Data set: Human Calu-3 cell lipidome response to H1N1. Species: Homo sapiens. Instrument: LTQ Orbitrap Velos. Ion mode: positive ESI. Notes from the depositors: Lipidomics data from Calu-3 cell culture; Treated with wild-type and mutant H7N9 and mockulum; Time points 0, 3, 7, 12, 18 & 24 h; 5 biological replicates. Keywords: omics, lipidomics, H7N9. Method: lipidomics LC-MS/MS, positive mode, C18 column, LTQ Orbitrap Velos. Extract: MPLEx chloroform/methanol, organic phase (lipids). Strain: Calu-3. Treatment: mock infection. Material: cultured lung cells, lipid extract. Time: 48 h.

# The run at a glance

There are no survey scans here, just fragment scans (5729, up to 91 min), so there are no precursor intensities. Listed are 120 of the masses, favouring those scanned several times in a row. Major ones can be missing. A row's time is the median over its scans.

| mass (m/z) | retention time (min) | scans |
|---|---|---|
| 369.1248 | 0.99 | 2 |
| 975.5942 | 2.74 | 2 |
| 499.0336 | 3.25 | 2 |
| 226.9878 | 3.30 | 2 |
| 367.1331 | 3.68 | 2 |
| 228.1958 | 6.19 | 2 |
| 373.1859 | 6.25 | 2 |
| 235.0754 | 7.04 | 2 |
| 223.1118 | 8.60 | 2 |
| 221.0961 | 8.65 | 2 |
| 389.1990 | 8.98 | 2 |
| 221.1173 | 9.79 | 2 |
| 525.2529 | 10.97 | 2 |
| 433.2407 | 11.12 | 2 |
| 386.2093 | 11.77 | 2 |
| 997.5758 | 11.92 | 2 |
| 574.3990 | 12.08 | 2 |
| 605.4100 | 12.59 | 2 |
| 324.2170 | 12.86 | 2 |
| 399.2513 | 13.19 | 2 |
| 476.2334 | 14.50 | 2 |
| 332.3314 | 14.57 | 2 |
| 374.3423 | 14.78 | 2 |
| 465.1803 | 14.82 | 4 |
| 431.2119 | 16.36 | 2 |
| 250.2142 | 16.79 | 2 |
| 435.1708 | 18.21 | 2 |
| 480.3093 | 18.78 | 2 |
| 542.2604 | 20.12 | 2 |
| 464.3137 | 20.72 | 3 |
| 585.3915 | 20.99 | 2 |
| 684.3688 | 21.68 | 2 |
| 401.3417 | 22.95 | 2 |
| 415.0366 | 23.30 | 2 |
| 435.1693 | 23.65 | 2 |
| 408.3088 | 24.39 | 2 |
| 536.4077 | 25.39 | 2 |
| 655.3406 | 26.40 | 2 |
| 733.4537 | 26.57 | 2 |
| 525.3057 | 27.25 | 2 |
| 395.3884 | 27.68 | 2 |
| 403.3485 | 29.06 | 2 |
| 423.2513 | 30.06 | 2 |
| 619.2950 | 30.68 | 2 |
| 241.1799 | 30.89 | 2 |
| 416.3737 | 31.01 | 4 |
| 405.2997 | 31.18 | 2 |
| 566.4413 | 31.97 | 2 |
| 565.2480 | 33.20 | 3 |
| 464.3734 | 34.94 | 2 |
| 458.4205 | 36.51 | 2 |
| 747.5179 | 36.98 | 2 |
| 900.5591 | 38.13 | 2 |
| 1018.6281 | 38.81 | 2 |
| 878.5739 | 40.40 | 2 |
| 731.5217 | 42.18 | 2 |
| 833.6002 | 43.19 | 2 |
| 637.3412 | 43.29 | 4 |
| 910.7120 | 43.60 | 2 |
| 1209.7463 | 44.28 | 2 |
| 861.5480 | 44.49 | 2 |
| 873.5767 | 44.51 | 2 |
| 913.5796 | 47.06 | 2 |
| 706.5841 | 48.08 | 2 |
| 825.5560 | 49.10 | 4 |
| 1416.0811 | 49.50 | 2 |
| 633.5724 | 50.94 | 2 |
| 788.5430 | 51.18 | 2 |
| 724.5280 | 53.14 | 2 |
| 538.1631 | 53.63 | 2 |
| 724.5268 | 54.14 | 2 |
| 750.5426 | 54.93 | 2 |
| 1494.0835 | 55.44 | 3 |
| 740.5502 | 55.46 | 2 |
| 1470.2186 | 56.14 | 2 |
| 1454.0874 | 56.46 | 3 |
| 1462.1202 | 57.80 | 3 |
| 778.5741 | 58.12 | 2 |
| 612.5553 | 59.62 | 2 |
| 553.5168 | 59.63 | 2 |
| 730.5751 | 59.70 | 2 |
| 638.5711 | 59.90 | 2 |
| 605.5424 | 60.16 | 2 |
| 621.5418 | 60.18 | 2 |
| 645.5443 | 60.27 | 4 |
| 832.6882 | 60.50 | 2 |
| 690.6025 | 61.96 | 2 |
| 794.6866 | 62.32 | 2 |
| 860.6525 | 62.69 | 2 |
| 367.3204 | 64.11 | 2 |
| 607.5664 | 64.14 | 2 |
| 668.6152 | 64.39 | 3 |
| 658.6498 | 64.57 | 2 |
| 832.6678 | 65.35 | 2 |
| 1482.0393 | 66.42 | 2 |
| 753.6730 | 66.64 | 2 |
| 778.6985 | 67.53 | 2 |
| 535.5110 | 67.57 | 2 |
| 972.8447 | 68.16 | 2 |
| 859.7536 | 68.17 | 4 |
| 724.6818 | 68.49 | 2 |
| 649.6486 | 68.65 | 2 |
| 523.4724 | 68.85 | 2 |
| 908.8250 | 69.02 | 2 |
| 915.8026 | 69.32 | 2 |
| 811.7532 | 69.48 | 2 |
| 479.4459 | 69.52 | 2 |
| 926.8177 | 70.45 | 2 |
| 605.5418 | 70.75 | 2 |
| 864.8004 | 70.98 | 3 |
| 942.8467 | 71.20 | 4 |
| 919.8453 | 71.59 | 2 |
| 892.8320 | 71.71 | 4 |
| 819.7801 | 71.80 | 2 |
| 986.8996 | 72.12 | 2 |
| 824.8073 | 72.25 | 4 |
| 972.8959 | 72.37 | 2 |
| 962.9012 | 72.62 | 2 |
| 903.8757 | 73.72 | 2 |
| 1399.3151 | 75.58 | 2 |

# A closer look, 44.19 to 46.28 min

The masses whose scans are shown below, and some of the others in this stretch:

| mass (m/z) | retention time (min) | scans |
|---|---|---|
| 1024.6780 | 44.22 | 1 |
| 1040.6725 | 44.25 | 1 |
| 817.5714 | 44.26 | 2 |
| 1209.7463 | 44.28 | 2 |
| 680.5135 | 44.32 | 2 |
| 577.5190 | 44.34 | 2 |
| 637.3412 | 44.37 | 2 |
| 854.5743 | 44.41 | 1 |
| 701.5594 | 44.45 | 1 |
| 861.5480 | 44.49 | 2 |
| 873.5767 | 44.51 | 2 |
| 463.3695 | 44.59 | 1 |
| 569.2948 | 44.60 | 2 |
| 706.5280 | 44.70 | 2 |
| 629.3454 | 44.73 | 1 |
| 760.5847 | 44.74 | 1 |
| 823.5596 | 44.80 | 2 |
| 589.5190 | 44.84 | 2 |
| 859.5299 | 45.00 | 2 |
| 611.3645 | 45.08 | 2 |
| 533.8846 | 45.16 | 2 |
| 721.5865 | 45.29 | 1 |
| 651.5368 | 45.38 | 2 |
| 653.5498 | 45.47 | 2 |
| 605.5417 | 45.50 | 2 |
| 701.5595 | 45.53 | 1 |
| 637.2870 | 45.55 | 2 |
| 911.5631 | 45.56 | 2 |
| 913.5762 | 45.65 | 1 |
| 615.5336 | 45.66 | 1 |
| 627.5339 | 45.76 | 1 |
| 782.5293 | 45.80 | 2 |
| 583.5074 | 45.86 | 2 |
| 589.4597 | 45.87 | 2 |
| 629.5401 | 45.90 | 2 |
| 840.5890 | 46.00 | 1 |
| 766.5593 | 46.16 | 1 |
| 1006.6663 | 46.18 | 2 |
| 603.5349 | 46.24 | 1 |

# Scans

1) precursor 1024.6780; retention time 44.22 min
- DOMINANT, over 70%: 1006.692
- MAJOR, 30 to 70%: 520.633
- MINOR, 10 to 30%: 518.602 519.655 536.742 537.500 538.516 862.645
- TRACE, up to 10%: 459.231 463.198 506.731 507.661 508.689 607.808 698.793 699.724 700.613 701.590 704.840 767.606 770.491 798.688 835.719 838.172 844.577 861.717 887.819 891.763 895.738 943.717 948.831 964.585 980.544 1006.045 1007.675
Ion formula probably C52H98NO18+. Some main peaks are unassigned, so the spectrum may be mixed.

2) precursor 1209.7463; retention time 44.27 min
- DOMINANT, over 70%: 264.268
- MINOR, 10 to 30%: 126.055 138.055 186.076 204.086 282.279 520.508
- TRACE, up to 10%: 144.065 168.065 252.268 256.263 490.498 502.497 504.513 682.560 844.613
[M+H-H2O]+ of C60H110N2O23; a weak lead is GA1 d18:1/16:0, CCCCCCCCCCCCCC=CC(O)C(COC1OC(CO)C(OC2OC(CO)C(OC3OC(CO)C(O)C(OC4OC(CO)C(O)C(O)C4O)C3NC(C)=O)C(O)C2O)C(O)C1O)NC(=O)CCCCCCCCCCCCCCC or something close to it. Estimated probability 0.53. Class: Sphingolipids.
Peak assignments: 504.513: C34H66NO+ | 502.497: C34H64NO+ | 282.279: C18H36NO+ | 264.268: C18H34N+ | 252.268: C17H34N+ | 204.086: C8H14NO5+ | 186.076: C8H12NO4+ | 168.065: C8H10NO3+ | 144.065: C6H10NO3+ | 138.055: C7H8NO2+ | 126.055: C6H8NO2+

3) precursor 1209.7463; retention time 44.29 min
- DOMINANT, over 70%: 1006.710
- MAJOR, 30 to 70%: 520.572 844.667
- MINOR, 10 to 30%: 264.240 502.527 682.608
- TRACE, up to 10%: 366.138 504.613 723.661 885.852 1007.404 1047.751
[M+H-H2O]+ of C60H110N2O23; a weak lead is GA1 d18:1/16:0, CCCCCCCCCCCCCC=CC(O)C(COC1OC(CO)C(OC2OC(CO)C(OC3OC(CO)C(O)C(OC4OC(CO)C(O)C(O)C4O)C3NC(C)=O)C(O)C2O)C(O)C1O)NC(=O)CCCCCCCCCCCCCCC or something close to it. Estimated probability 0.52. Class: Sphingolipids. This scan alone may not settle the call.
Peak assignments: 844.667: C51H90NO8+

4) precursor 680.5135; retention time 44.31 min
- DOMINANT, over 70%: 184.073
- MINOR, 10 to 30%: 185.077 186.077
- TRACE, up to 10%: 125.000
Ion formula probably C36H73NO8P+. What was isolated is the M+2 isotope of that ion. Estimated probability 0.86.

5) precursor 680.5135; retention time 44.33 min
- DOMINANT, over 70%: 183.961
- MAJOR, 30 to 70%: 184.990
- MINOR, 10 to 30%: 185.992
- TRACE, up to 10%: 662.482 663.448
Ion formula probably C36H73NO8P+. What was isolated is the M+2 isotope of that ion.

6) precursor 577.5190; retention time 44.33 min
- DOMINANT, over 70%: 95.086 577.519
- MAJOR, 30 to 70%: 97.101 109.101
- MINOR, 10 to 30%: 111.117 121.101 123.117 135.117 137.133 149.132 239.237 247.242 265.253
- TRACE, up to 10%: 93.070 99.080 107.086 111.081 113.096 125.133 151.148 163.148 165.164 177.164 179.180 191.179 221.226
Composition C37H69O4+; not identified further. Estimated probability 1.00. Class: Glycerolipids.
Peak assignments: 577.519: C37H69O4+ precursor | 265.253: C18H33O+ | 247.242: C18H31+ | 239.237: C16H31O+ | 221.226: C16H29+ | 165.164: C12H21+ | 163.148: C12H19+ | 151.148: C11H19+ | 149.132: C11H17+ | 137.133: C10H17+ | 135.117: C10H15+ | 125.133: C9H17+ | 123.117: C9H15+ | 121.101: C9H13+ | 113.096: C7H13O+ | 111.117: C8H15+ | 109.101: C8H13+ | 107.086: C8H11+ | 97.101: C7H13+ | 95.086: C7H11+ | 93.070: C7H9+

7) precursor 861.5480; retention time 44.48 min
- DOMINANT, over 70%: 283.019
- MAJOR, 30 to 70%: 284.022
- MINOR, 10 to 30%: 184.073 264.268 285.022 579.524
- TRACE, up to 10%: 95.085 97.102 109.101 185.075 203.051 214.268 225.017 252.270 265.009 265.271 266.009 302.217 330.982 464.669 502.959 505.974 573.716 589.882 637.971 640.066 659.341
Ion formula probably C43H83NaO13P+. Estimated probability 0.66. Class: Glycerophospholipids.
Peak assignments: 283.019: C6H13NaO9P+ | 265.009: C6H11NaO8P+ | 109.101: C8H13+ | 95.085: C7H11+

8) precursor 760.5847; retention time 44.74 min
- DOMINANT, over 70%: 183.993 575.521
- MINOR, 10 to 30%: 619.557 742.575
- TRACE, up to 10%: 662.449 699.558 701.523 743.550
Composition C42H83NO8P+; not identified further. Estimated probability 0.99. Class: Glycerophospholipids.
Peak assignments: 742.575: C42H81NO7P+ loss of H2O | 183.993: C7H5O4P+•

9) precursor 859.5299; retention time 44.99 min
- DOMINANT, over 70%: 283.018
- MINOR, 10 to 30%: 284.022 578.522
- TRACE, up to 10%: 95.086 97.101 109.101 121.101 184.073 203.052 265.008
C43H81NaO13P+; most likely C43H81O13P as [M+Na]+. No structure assigned. Estimated probability 0.80. Class: Glycerophospholipids. This scan alone may not settle the call.
Peak assignments: 283.018: C6H13NaO9P+ | 265.008: C6H11NaO8P+ | 203.052: C6H12NaO6+ | 95.086: C7H11+

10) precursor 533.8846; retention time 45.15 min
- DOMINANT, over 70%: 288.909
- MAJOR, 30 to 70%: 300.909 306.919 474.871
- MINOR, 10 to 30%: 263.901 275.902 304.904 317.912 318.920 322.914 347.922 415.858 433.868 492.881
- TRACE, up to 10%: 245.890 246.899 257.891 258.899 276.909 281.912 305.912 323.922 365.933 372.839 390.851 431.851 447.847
Reads as inorganic or metal-containing ion. Estimated probability 0.80.

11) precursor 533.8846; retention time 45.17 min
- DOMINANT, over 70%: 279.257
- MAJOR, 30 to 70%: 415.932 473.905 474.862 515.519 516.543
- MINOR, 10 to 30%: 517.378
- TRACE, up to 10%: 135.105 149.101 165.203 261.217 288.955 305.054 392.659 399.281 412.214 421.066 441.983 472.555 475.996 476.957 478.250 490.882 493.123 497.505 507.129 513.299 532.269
Reads as inorganic or metal-containing ion. This scan alone may not settle the call. Estimated probability 0.78.

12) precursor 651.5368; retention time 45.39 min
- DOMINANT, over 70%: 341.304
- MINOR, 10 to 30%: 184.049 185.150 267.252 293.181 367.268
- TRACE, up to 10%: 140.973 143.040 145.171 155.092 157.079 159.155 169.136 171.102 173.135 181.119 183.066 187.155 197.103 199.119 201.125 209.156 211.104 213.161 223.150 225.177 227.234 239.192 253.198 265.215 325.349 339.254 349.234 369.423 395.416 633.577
C43H71O4+; most likely C43H72O5 as [M+H-H2O]+. No structure assigned. Estimated probability 0.88. Class: Glycerolipids. This scan alone may not settle the call.
Peak assignments: 341.304: C21H41O3+ | 339.254: C20H35O4+ | 171.102: C9H15O3+

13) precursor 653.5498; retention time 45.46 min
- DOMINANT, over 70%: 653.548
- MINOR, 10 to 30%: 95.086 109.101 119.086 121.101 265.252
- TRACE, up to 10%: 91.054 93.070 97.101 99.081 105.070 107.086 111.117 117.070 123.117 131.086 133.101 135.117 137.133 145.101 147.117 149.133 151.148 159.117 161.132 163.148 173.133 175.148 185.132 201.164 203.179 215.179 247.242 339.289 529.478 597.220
Composition C43H73O4+; not identified further. Estimated probability 0.98. Class: Glycerolipids.
Peak assignments: 653.548: C43H73O4+ precursor | 339.289: C21H39O3+ | 265.252: C18H33O+ | 247.242: C18H31+ | 215.179: C16H23+ | 203.179: C15H23+ | 201.164: C15H21+ | 185.132: C14H17+ | 175.148: C13H19+ | 173.133: C13H17+ | 163.148: C12H19+ | 161.132: C12H17+ | 159.117: C12H15+ | 151.148: C11H19+ | 149.133: C11H17+ | 147.117: C11H15+ | 145.101: C11H13+ | 137.133: C10H17+ | 135.117: C10H15+ | 133.101: C10H13+ | 131.086: C10H11+ | 123.117: C9H15+ | 121.101: C9H13+ | 119.086: C9H11+ | 117.070: C9H9+ | 111.117: C8H15+ | 109.101: C8H13+ | 107.086: C8H11+ | 105.070: C8H9+ | 99.081: C6H11O+ | 97.101: C7H13+ | 95.086: C7H11+ | 93.070: C7H9+ | 91.054: C7H7+

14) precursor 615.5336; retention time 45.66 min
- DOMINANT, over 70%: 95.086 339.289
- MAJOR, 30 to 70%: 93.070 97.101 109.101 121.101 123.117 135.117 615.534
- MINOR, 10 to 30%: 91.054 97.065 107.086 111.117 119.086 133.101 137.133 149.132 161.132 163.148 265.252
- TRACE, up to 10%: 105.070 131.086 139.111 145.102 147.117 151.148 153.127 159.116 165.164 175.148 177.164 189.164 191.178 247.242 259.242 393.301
C40H71O4+; most likely C40H72O5 as [M+H-H2O]+. No structure assigned. Estimated probability 0.86.
Peak assignments: 615.534: C40H71O4+ precursor | 393.301: C24H41O4+ | 339.289: C21H39O3+ | 265.252: C18H33O+ | 259.242: C19H31+ | 247.242: C18H31+ | 177.164: C13H21+ | 175.148: C13H19+ | 163.148: C12H19+ | 161.132: C12H17+ | 153.127: C10H17O+ | 151.148: C11H19+ | 149.132: C11H17+ | 147.117: C11H15+ | 137.133: C10H17+ | 135.117: C10H15+ | 133.101: C10H13+ | 131.086: C10H11+ | 123.117: C9H15+ | 121.101: C9H13+ | 119.086: C9H11+ | 111.117: C8H15+ | 109.101: C8H13+ | 107.086: C8H11+ | 105.070: C8H9+ | 97.101: C7H13+ | 97.065: C6H9O+ | 95.086: C7H11+ | 93.070: C7H9+ | 91.054: C7H7+

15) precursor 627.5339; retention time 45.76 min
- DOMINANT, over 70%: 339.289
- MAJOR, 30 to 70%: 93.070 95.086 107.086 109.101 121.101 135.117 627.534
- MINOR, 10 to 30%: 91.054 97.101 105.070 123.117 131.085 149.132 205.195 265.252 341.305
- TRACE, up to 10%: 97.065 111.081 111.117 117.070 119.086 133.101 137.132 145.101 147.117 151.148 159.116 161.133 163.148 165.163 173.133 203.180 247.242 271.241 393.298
C41H71O4+; most likely C41H72O5 as [M+H-H2O]+. No structure assigned. Estimated probability 0.96. Class: Glycerolipids.
Peak assignments: 627.534: C41H71O4+ precursor | 393.298: C24H41O4+ | 341.305: C21H41O3+ | 339.289: C21H39O3+ | 271.241: C20H31+ | 265.252: C18H33O+ | 247.242: C18H31+ | 205.195: C15H25+ | 173.133: C13H17+ | 163.148: C12H19+ | 161.133: C12H17+ | 159.116: C12H15+ | 151.148: C11H19+ | 149.132: C11H17+ | 147.117: C11H15+ | 145.101: C11H13+ | 137.132: C10H17+ | 135.117: C10H15+ | 133.101: C10H13+ | 131.085: C10H11+ | 123.117: C9H15+ | 121.101: C9H13+ | 119.086: C9H11+ | 117.070: C9H9+ | 111.117: C8H15+ | 109.101: C8H13+ | 107.086: C8H11+ | 105.070: C8H9+ | 97.101: C7H13+ | 97.065: C6H9O+ | 95.086: C7H11+ | 93.070: C7H9+ | 91.054: C7H7+

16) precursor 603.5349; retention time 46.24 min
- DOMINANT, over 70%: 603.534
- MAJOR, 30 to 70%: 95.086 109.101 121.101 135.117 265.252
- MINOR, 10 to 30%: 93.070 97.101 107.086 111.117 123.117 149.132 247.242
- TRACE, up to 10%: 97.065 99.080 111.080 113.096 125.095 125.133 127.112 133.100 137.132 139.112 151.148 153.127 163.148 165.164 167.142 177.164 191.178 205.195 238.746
C39H71O4+; most likely C39H72O5 as [M+H-H2O]+. No structure assigned. Estimated probability 0.96. Class: Glycerolipids.
Peak assignments: 603.534: C39H71O4+ precursor | 265.252: C18H33O+ | 247.242: C18H31+ | 177.164: C13H21+ | 167.142: C11H19O+ | 165.164: C12H21+ | 163.148: C12H19+ | 153.127: C10H17O+ | 151.148: C11H19+ | 149.132: C11H17+ | 137.132: C10H17+ | 135.117: C10H15+ | 125.133: C9H17+ | 123.117: C9H15+ | 121.101: C9H13+ | 111.117: C8H15+ | 111.080: C7H11O+ | 109.101: C8H13+ | 107.086: C8H11+ | 97.101: C7H13+ | 95.086: C7H11+ | 93.070: C7H9+

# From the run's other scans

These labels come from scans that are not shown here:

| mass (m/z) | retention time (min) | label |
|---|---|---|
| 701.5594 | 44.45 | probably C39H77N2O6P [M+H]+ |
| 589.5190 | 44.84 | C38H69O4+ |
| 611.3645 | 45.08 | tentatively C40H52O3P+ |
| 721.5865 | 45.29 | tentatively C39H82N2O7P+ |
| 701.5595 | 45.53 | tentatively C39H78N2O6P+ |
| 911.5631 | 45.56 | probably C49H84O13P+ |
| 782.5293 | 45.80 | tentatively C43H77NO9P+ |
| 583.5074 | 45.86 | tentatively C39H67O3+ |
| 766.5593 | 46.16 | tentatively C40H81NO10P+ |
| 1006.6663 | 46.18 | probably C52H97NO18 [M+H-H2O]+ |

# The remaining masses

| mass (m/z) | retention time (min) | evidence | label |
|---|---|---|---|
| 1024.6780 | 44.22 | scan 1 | tentatively C52H98NO18+ (the spectrum may be mixed) |
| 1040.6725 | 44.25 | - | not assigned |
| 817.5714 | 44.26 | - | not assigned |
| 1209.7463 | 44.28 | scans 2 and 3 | tentatively GA1 d18:1/16:0 or an isomer, C60H110N2O23 [M+H-H2O]+ |
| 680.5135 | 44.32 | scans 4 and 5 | perhaps an isotope peak of C36H73NO8P+ |
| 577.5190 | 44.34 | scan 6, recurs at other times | C37H69O4+ (perhaps background, or a peak's tail) |
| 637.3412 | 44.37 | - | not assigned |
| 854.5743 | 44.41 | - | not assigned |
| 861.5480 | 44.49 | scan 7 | tentatively C43H83NaO13P+ |
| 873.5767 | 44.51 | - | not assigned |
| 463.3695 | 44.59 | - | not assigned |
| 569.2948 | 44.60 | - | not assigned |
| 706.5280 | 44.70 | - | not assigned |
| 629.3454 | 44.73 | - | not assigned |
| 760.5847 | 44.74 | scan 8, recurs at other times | C42H83NO8P+ (perhaps background, or a peak's tail) |
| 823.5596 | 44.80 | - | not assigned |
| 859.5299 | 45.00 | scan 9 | probably C43H81O13P [M+Na]+ |
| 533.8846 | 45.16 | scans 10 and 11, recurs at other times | probably an inorganic or metal-containing ion (perhaps background, or a peak's tail) |
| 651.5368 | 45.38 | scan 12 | probably C43H72O5 [M+H-H2O]+ |
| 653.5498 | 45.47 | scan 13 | C43H73O4+ |
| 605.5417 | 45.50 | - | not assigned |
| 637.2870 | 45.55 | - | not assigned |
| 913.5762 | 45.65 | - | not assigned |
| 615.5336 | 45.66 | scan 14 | probably C40H72O5 [M+H-H2O]+ |
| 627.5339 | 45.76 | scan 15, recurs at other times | probably C41H72O5 [M+H-H2O]+ (perhaps background, or a peak's tail) |
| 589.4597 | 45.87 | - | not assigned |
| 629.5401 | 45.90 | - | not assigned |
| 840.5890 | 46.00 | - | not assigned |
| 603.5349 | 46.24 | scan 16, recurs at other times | probably C39H72O5 [M+H-H2O]+ (perhaps background, or a peak's tail) |